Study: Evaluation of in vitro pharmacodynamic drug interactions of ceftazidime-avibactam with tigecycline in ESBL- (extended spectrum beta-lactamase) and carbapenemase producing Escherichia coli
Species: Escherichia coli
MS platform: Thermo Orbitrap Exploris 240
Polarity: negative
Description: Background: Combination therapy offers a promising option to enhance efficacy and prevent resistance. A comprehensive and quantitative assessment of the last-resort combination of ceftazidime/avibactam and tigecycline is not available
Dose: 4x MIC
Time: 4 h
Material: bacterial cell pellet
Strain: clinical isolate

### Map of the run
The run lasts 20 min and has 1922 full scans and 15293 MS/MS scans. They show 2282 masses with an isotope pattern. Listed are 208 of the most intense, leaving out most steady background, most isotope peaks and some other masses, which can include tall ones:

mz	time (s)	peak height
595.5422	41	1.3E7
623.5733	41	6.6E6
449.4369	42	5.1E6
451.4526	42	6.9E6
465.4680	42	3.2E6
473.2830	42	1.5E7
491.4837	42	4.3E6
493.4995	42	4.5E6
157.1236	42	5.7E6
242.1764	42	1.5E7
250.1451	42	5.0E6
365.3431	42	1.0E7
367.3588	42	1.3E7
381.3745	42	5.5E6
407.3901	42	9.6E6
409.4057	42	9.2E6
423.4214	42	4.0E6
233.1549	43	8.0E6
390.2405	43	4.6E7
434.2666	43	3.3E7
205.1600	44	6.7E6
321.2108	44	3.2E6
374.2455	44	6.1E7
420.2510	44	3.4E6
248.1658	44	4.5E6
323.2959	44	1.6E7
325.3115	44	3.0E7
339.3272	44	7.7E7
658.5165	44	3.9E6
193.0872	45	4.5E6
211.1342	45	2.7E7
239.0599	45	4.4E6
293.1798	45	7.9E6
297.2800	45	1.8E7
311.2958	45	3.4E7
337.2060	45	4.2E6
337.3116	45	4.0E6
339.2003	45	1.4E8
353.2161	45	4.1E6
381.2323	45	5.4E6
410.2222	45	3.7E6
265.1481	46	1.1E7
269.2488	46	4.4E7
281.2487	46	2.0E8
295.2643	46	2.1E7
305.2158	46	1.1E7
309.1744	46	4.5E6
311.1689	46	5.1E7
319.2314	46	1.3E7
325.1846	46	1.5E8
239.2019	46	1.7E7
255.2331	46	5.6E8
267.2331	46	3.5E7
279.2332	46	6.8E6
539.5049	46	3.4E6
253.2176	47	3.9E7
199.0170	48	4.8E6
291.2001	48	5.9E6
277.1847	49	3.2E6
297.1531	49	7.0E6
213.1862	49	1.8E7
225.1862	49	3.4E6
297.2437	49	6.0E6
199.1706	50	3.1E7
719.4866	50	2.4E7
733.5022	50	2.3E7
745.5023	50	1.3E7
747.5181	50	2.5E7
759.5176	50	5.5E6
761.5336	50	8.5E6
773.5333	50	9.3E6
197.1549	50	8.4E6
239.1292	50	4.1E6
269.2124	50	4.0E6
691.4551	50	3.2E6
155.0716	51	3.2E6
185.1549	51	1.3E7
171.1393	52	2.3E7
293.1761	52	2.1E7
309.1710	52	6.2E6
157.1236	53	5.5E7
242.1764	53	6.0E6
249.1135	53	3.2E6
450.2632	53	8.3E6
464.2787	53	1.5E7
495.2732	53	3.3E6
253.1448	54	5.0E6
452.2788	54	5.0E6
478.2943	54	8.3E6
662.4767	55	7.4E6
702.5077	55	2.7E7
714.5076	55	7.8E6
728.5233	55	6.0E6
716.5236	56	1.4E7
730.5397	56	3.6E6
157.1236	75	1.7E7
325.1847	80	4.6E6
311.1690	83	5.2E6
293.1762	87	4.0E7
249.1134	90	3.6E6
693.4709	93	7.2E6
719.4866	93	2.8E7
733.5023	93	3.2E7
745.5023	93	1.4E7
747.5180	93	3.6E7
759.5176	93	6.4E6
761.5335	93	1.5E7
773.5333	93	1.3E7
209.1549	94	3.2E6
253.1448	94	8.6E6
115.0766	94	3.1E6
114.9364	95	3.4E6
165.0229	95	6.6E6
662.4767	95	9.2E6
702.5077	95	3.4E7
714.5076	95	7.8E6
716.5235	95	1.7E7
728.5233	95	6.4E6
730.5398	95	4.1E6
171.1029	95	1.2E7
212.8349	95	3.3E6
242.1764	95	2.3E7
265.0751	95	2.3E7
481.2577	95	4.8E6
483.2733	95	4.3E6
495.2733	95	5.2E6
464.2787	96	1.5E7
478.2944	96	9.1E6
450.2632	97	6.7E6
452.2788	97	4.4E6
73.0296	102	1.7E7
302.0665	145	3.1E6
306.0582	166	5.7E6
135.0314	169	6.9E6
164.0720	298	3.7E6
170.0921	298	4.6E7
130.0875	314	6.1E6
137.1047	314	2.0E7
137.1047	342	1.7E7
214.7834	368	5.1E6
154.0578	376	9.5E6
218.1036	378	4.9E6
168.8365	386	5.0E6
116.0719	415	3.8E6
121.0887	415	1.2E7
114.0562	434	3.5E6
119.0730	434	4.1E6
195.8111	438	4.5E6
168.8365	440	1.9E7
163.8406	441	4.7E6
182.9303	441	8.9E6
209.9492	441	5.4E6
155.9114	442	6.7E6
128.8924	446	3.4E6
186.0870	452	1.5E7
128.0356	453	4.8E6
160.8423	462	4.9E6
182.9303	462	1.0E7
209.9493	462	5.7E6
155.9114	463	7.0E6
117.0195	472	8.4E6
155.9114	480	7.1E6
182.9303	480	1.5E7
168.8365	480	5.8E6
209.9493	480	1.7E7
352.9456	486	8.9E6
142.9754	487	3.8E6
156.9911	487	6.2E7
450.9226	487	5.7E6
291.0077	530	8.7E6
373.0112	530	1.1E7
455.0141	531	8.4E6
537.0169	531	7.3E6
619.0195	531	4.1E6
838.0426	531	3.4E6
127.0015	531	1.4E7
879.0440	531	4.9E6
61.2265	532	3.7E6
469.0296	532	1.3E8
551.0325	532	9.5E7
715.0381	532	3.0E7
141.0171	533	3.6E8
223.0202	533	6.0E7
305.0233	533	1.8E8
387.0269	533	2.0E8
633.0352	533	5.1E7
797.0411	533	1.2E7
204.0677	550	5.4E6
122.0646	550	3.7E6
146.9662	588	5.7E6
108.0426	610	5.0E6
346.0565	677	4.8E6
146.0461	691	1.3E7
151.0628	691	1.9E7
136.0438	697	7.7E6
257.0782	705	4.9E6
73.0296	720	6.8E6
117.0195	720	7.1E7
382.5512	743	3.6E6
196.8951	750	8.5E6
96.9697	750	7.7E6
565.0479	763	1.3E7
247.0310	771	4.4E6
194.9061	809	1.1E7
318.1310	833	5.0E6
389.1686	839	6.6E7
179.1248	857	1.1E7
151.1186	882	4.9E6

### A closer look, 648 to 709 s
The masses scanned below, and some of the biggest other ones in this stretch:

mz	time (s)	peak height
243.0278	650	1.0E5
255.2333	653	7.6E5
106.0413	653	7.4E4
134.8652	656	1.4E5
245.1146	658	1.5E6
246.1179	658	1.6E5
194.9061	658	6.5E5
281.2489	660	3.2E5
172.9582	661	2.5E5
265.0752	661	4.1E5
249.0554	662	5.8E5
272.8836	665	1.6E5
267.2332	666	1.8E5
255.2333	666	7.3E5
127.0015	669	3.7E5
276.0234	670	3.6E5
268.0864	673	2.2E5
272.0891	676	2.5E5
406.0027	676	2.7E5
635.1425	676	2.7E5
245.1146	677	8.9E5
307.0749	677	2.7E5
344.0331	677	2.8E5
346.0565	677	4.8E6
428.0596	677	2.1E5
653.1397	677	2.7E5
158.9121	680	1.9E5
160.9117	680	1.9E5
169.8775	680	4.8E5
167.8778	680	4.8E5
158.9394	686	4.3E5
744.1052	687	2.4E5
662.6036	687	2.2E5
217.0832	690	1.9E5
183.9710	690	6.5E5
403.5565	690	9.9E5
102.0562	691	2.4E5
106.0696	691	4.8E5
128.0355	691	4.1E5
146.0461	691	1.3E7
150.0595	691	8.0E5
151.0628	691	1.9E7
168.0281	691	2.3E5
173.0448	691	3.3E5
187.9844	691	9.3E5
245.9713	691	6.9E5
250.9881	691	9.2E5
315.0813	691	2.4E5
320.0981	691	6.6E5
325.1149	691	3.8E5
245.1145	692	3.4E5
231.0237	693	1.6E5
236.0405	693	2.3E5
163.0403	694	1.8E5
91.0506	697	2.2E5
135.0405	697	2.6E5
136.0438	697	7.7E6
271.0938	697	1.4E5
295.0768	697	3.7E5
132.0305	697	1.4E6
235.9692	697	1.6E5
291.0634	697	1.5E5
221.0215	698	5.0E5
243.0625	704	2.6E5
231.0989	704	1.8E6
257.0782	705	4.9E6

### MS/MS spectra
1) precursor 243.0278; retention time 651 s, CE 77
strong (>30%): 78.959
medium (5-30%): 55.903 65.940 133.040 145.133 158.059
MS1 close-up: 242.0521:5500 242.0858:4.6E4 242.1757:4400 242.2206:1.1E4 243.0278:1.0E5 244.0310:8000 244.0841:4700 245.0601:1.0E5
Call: C6H12O8P-; most likely C6H13O8P as [M-H]-. No structure assigned. (p = 0.79).
Assigned peaks:
- 78.959 = O3P- loss of C6H12O5
Structure candidates for C6H13O8P [M-H]-, most likely first:
- 0.27 beta-fucose 1-phosphate, CC1OC(OP(=O)(O)O)C(O)C(O)C1O
- 0.73 other

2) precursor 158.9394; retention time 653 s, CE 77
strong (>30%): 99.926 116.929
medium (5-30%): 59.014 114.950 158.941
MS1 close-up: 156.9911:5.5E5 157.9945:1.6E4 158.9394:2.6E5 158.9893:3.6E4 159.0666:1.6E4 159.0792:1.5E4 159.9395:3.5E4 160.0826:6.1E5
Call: Reads as inorganic or metal-containing ion. (p = 0.80)

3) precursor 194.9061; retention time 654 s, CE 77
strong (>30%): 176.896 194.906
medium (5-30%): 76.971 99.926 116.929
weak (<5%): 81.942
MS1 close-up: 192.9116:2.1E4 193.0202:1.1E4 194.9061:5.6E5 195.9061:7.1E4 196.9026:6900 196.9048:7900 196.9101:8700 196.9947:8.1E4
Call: Reads as inorganic or metal-containing ion. (p = 0.80)

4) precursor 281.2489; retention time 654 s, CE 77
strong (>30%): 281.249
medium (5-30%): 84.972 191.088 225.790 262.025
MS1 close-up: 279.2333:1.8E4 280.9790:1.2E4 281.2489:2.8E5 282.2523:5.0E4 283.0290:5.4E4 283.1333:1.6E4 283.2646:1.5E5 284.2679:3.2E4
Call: The ion is C18H33O2-.

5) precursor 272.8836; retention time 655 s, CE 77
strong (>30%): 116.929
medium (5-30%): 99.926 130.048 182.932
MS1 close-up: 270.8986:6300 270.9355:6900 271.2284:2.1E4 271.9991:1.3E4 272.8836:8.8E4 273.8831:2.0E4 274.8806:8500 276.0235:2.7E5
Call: Reads as inorganic or metal-containing ion. A better scan would help confirm this. (p = 0.78)

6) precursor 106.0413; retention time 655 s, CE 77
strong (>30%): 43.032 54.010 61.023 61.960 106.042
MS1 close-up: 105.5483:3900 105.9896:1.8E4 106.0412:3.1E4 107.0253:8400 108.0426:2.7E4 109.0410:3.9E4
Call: Tentative composition C5H4N3-.

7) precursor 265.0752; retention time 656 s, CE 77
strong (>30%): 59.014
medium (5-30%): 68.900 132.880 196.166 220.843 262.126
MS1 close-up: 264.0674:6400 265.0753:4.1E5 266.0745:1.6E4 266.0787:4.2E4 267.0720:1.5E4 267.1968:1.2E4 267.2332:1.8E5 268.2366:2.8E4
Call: Tentative composition C10H17O6S-. Much of the strong signal is not assigned to this ion.

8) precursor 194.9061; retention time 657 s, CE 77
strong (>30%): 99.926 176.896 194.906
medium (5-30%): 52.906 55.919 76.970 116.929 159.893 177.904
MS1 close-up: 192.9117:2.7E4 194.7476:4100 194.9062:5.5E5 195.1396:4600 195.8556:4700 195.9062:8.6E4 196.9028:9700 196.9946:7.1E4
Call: Reads as inorganic or metal-containing ion. (p = 0.80)

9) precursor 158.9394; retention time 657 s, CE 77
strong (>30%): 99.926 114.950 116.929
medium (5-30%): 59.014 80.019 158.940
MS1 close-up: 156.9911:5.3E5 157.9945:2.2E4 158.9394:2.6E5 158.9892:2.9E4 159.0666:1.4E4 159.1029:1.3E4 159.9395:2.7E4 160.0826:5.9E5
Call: Reads as inorganic or metal-containing ion. (p = 0.80)

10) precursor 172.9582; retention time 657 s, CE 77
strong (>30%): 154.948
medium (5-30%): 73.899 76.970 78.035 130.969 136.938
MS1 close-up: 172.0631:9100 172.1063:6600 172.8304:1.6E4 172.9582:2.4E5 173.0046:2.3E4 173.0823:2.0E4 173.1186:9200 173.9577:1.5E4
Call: Tentative composition C2H5O5S2-. A better scan would help confirm this. (p = 0.70).
Assigned peaks:
- 76.970 = CHO2S- loss of CH4O3S
- 136.938 = C2HO3S2- loss of 2 H2O
- 154.948 = C2H3O4S2- loss of H2O

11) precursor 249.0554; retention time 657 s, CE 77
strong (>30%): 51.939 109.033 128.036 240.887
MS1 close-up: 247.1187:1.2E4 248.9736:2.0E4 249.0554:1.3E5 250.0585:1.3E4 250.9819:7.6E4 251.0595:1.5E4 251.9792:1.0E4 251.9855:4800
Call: [M-H]- of C8H14N2O5S; a weak lead is gamma-Glutamylcysteine, NC(CCC(=O)NC(CS)C(=O)O)C(=O)O or something close to it. (p = 0.53). Class: Carboxylic acids and derivatives.
Assigned peaks:
- 109.033 = C3H9O2S- loss of C5H4N2O3
- 128.036 = C5H6NO3- loss of C3H7NO2S
Structure candidates for C8H14N2O5S [M-H]-, most likely first:
- 0.48 gamma-Glutamylcysteine, NC(CCC(=O)NC(CS)C(=O)O)C(=O)O
- 0.15 Cys-Glu, NC(CS)C(=O)NC(CCC(=O)O)C(=O)O
- 0.10 glutamylcysteine, NC(CCC(=O)O)C(=O)NC(CS)C(=O)O
- 0.27 other

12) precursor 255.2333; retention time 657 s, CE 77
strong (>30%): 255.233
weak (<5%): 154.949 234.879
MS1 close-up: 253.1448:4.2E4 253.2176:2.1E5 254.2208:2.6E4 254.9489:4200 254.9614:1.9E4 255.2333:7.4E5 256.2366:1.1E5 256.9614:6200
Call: The ion is C16H31O2-. A better scan would help confirm this.

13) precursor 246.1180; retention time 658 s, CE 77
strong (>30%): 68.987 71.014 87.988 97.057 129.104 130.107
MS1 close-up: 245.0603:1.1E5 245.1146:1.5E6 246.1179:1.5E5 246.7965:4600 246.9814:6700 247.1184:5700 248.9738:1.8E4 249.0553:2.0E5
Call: The ion is C10H17N2O5-. The selected precursor is its M+1 isotope peak.

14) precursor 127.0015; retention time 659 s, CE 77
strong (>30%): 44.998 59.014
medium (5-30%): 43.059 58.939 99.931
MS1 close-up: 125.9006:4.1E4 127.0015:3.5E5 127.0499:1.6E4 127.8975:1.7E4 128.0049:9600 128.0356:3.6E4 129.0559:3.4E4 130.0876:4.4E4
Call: Probably not a sample metabolite as such: salt cluster ion, C3H4O4Na-. A better scan would help confirm this. (p = 0.95)

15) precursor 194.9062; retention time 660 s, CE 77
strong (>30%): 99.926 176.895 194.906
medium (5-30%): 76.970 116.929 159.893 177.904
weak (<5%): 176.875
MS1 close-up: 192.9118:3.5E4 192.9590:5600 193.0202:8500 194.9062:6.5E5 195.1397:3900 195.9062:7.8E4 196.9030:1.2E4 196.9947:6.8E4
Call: Reads as inorganic or metal-containing ion. (p = 0.80)

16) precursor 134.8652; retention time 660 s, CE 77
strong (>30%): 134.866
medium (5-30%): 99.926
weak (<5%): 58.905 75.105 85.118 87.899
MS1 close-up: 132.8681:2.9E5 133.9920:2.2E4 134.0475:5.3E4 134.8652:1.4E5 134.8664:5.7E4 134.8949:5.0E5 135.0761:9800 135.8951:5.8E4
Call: Reads as inorganic or metal-containing ion. (p = 0.65) The spectrum may be mixed.

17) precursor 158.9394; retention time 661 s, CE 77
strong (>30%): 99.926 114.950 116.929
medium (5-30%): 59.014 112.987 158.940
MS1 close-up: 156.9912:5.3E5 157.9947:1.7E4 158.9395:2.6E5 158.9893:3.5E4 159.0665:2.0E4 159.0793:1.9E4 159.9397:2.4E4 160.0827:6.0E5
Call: Reads as inorganic or metal-containing ion. (p = 0.80)

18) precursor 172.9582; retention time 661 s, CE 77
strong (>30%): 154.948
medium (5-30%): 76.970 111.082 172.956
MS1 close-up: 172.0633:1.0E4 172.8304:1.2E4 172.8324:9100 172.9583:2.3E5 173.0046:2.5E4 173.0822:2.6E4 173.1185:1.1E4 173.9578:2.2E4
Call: Tentative composition C2H5O5S2-. A better scan would help confirm this. (p = 0.87).
Assigned peaks:
- 76.970 = CHO2S- loss of CH4O3S
- 154.948 = C2H3O4S2- loss of H2O

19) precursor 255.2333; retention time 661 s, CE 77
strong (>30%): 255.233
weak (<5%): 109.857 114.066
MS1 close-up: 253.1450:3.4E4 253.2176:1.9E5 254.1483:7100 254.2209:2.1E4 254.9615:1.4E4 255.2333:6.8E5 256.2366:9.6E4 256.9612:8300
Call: Tentative composition C16H31O2-. A better scan would help confirm this.

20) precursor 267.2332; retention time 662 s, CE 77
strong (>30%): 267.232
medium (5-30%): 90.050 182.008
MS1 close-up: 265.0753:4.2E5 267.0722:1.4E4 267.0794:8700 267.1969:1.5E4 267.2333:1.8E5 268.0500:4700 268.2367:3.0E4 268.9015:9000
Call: Tentative composition C17H31O2-. A better scan would help confirm this.

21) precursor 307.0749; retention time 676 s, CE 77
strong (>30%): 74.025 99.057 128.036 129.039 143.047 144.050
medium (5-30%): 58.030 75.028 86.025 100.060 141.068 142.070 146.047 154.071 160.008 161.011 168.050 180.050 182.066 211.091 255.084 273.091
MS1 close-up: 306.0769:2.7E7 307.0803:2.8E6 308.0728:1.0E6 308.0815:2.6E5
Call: No formula scored well. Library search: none. The spectrum may be mixed.

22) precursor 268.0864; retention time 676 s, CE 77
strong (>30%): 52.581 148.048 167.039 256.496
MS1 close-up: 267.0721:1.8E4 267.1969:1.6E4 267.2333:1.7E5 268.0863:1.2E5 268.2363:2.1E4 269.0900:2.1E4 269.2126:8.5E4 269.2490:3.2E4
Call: Tentative composition C9H18NO6S-. A better scan would help confirm this. Much of the strong signal is not assigned to this ion.

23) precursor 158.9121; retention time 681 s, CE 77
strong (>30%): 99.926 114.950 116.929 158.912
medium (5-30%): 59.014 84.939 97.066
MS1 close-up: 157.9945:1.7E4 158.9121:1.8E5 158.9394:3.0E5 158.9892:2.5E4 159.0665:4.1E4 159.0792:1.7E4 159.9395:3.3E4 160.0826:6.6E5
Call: Reads as inorganic or metal-containing ion. (p = 0.80) The spectrum may be mixed.

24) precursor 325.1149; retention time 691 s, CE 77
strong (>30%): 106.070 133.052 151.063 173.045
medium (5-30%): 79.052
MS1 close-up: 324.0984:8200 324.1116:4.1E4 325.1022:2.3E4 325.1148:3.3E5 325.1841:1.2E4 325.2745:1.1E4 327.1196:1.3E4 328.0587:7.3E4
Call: No formula scored well. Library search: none.

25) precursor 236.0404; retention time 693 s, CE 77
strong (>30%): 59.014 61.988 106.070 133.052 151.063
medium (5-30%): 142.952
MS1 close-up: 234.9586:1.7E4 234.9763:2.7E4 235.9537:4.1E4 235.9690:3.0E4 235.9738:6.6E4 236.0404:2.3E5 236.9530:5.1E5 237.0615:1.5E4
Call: No formula scored well. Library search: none.

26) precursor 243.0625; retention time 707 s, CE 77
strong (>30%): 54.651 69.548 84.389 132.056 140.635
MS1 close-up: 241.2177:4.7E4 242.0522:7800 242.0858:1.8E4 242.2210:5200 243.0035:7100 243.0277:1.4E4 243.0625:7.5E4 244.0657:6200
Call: The ion is C9H11N2O6-. A better scan would help confirm this. Much of the strong signal is not assigned to this ion.

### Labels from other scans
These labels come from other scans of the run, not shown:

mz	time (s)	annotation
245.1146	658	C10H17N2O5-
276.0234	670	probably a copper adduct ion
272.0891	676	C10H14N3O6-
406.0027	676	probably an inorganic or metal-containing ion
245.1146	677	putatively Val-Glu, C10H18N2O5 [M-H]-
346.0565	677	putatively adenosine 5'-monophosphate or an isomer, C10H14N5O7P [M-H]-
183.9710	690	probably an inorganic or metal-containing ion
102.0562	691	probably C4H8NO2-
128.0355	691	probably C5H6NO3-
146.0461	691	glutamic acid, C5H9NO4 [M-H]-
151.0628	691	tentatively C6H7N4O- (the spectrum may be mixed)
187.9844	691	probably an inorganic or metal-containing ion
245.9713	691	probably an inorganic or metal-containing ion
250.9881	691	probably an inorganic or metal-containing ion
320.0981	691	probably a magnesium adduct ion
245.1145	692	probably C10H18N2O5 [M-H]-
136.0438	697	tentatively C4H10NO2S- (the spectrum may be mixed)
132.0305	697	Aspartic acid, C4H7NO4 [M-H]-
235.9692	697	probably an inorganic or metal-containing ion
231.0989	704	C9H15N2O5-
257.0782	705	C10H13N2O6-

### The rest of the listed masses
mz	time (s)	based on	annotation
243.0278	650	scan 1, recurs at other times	probably C6H13O8P [M-H]- (perhaps background, or a peak's tail)
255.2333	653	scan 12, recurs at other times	probably C16H31O2- (perhaps background, or a peak's tail)
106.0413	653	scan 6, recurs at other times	tentatively C5H4N3- (perhaps background, or a peak's tail)
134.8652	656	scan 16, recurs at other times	probably an inorganic or metal-containing ion (perhaps background, or a peak's tail)
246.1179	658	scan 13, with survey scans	probably an isotope peak of 245.1146
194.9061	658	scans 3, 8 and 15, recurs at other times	probably an inorganic or metal-containing ion (perhaps background, or a peak's tail)
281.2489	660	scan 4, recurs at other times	probably C18H33O2- (perhaps background, or a peak's tail)
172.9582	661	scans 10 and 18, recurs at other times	tentatively C2H5O5S2- (perhaps background, or a peak's tail)
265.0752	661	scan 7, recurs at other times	tentatively C10H17O6S- (the spectrum may be mixed) (perhaps background, or a peak's tail)
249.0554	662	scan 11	tentatively gamma-Glutamylcysteine or an isomer, C8H14N2O5S [M-H]-
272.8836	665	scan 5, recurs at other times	probably an inorganic or metal-containing ion (perhaps background, or a peak's tail)
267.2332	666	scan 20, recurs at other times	tentatively C17H31O2- (perhaps background, or a peak's tail)
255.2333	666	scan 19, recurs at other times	tentatively C16H31O2- (perhaps background, or a peak's tail)
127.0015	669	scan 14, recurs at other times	probably a salt cluster ion (perhaps background, or a peak's tail)
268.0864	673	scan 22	tentatively C9H18NO6S- (the spectrum may be mixed)
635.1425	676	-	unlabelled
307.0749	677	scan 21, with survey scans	probably an isotope peak of 306.0769
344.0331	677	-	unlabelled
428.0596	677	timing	probably [M-H+CH3COONa]- of the molecule that gives 346.0565 (putatively adenosine 5'-monophosphate or an isomer)
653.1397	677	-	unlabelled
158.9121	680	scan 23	probably an inorganic or metal-containing ion
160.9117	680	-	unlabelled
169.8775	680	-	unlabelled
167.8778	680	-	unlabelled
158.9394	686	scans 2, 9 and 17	probably an inorganic or metal-containing ion
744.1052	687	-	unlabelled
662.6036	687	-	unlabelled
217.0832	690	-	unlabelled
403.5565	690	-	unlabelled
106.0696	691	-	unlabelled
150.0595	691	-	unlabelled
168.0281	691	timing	probably [M+Na-2H]- of the molecule that gives 146.0461 (glutamic acid)
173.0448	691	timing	probably [M+Na-2H]- of the molecule that gives 151.0628 (tentatively C6H8N4O)
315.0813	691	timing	probably [2M+Na-2H]- of the molecule that gives 146.0461 (glutamic acid)
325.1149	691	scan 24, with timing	probably [2M+Na-2H]- of the molecule that gives 151.0628 (tentatively C6H8N4O)
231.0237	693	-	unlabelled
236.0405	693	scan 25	unlabelled
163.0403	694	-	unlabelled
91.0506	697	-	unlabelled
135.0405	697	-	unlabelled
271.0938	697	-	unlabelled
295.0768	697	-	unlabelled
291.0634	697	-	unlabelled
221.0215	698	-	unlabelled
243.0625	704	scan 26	probably C9H11N2O6- (the spectrum may be mixed)

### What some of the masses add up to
- At 677 s, 2 masses probably come from one molecule, putatively adenosine 5'-monophosphate or an isomer (C10H14N5O7P): 346.0565 [M-H]- and 428.0596 [M-H+CH3COONa]-.
- At 691 s, 3 masses probably come from one molecule, glutamic acid (C5H9NO4): 146.0461 [M-H]-, 168.0281 [M+Na-2H]- and 315.0813 [2M+Na-2H]-.
- At 691 s, 3 masses probably come from one molecule, C6H8N4O: 151.0628 [M-H]-, 173.0448 [M+Na-2H]- and 325.1149 [2M+Na-2H]-.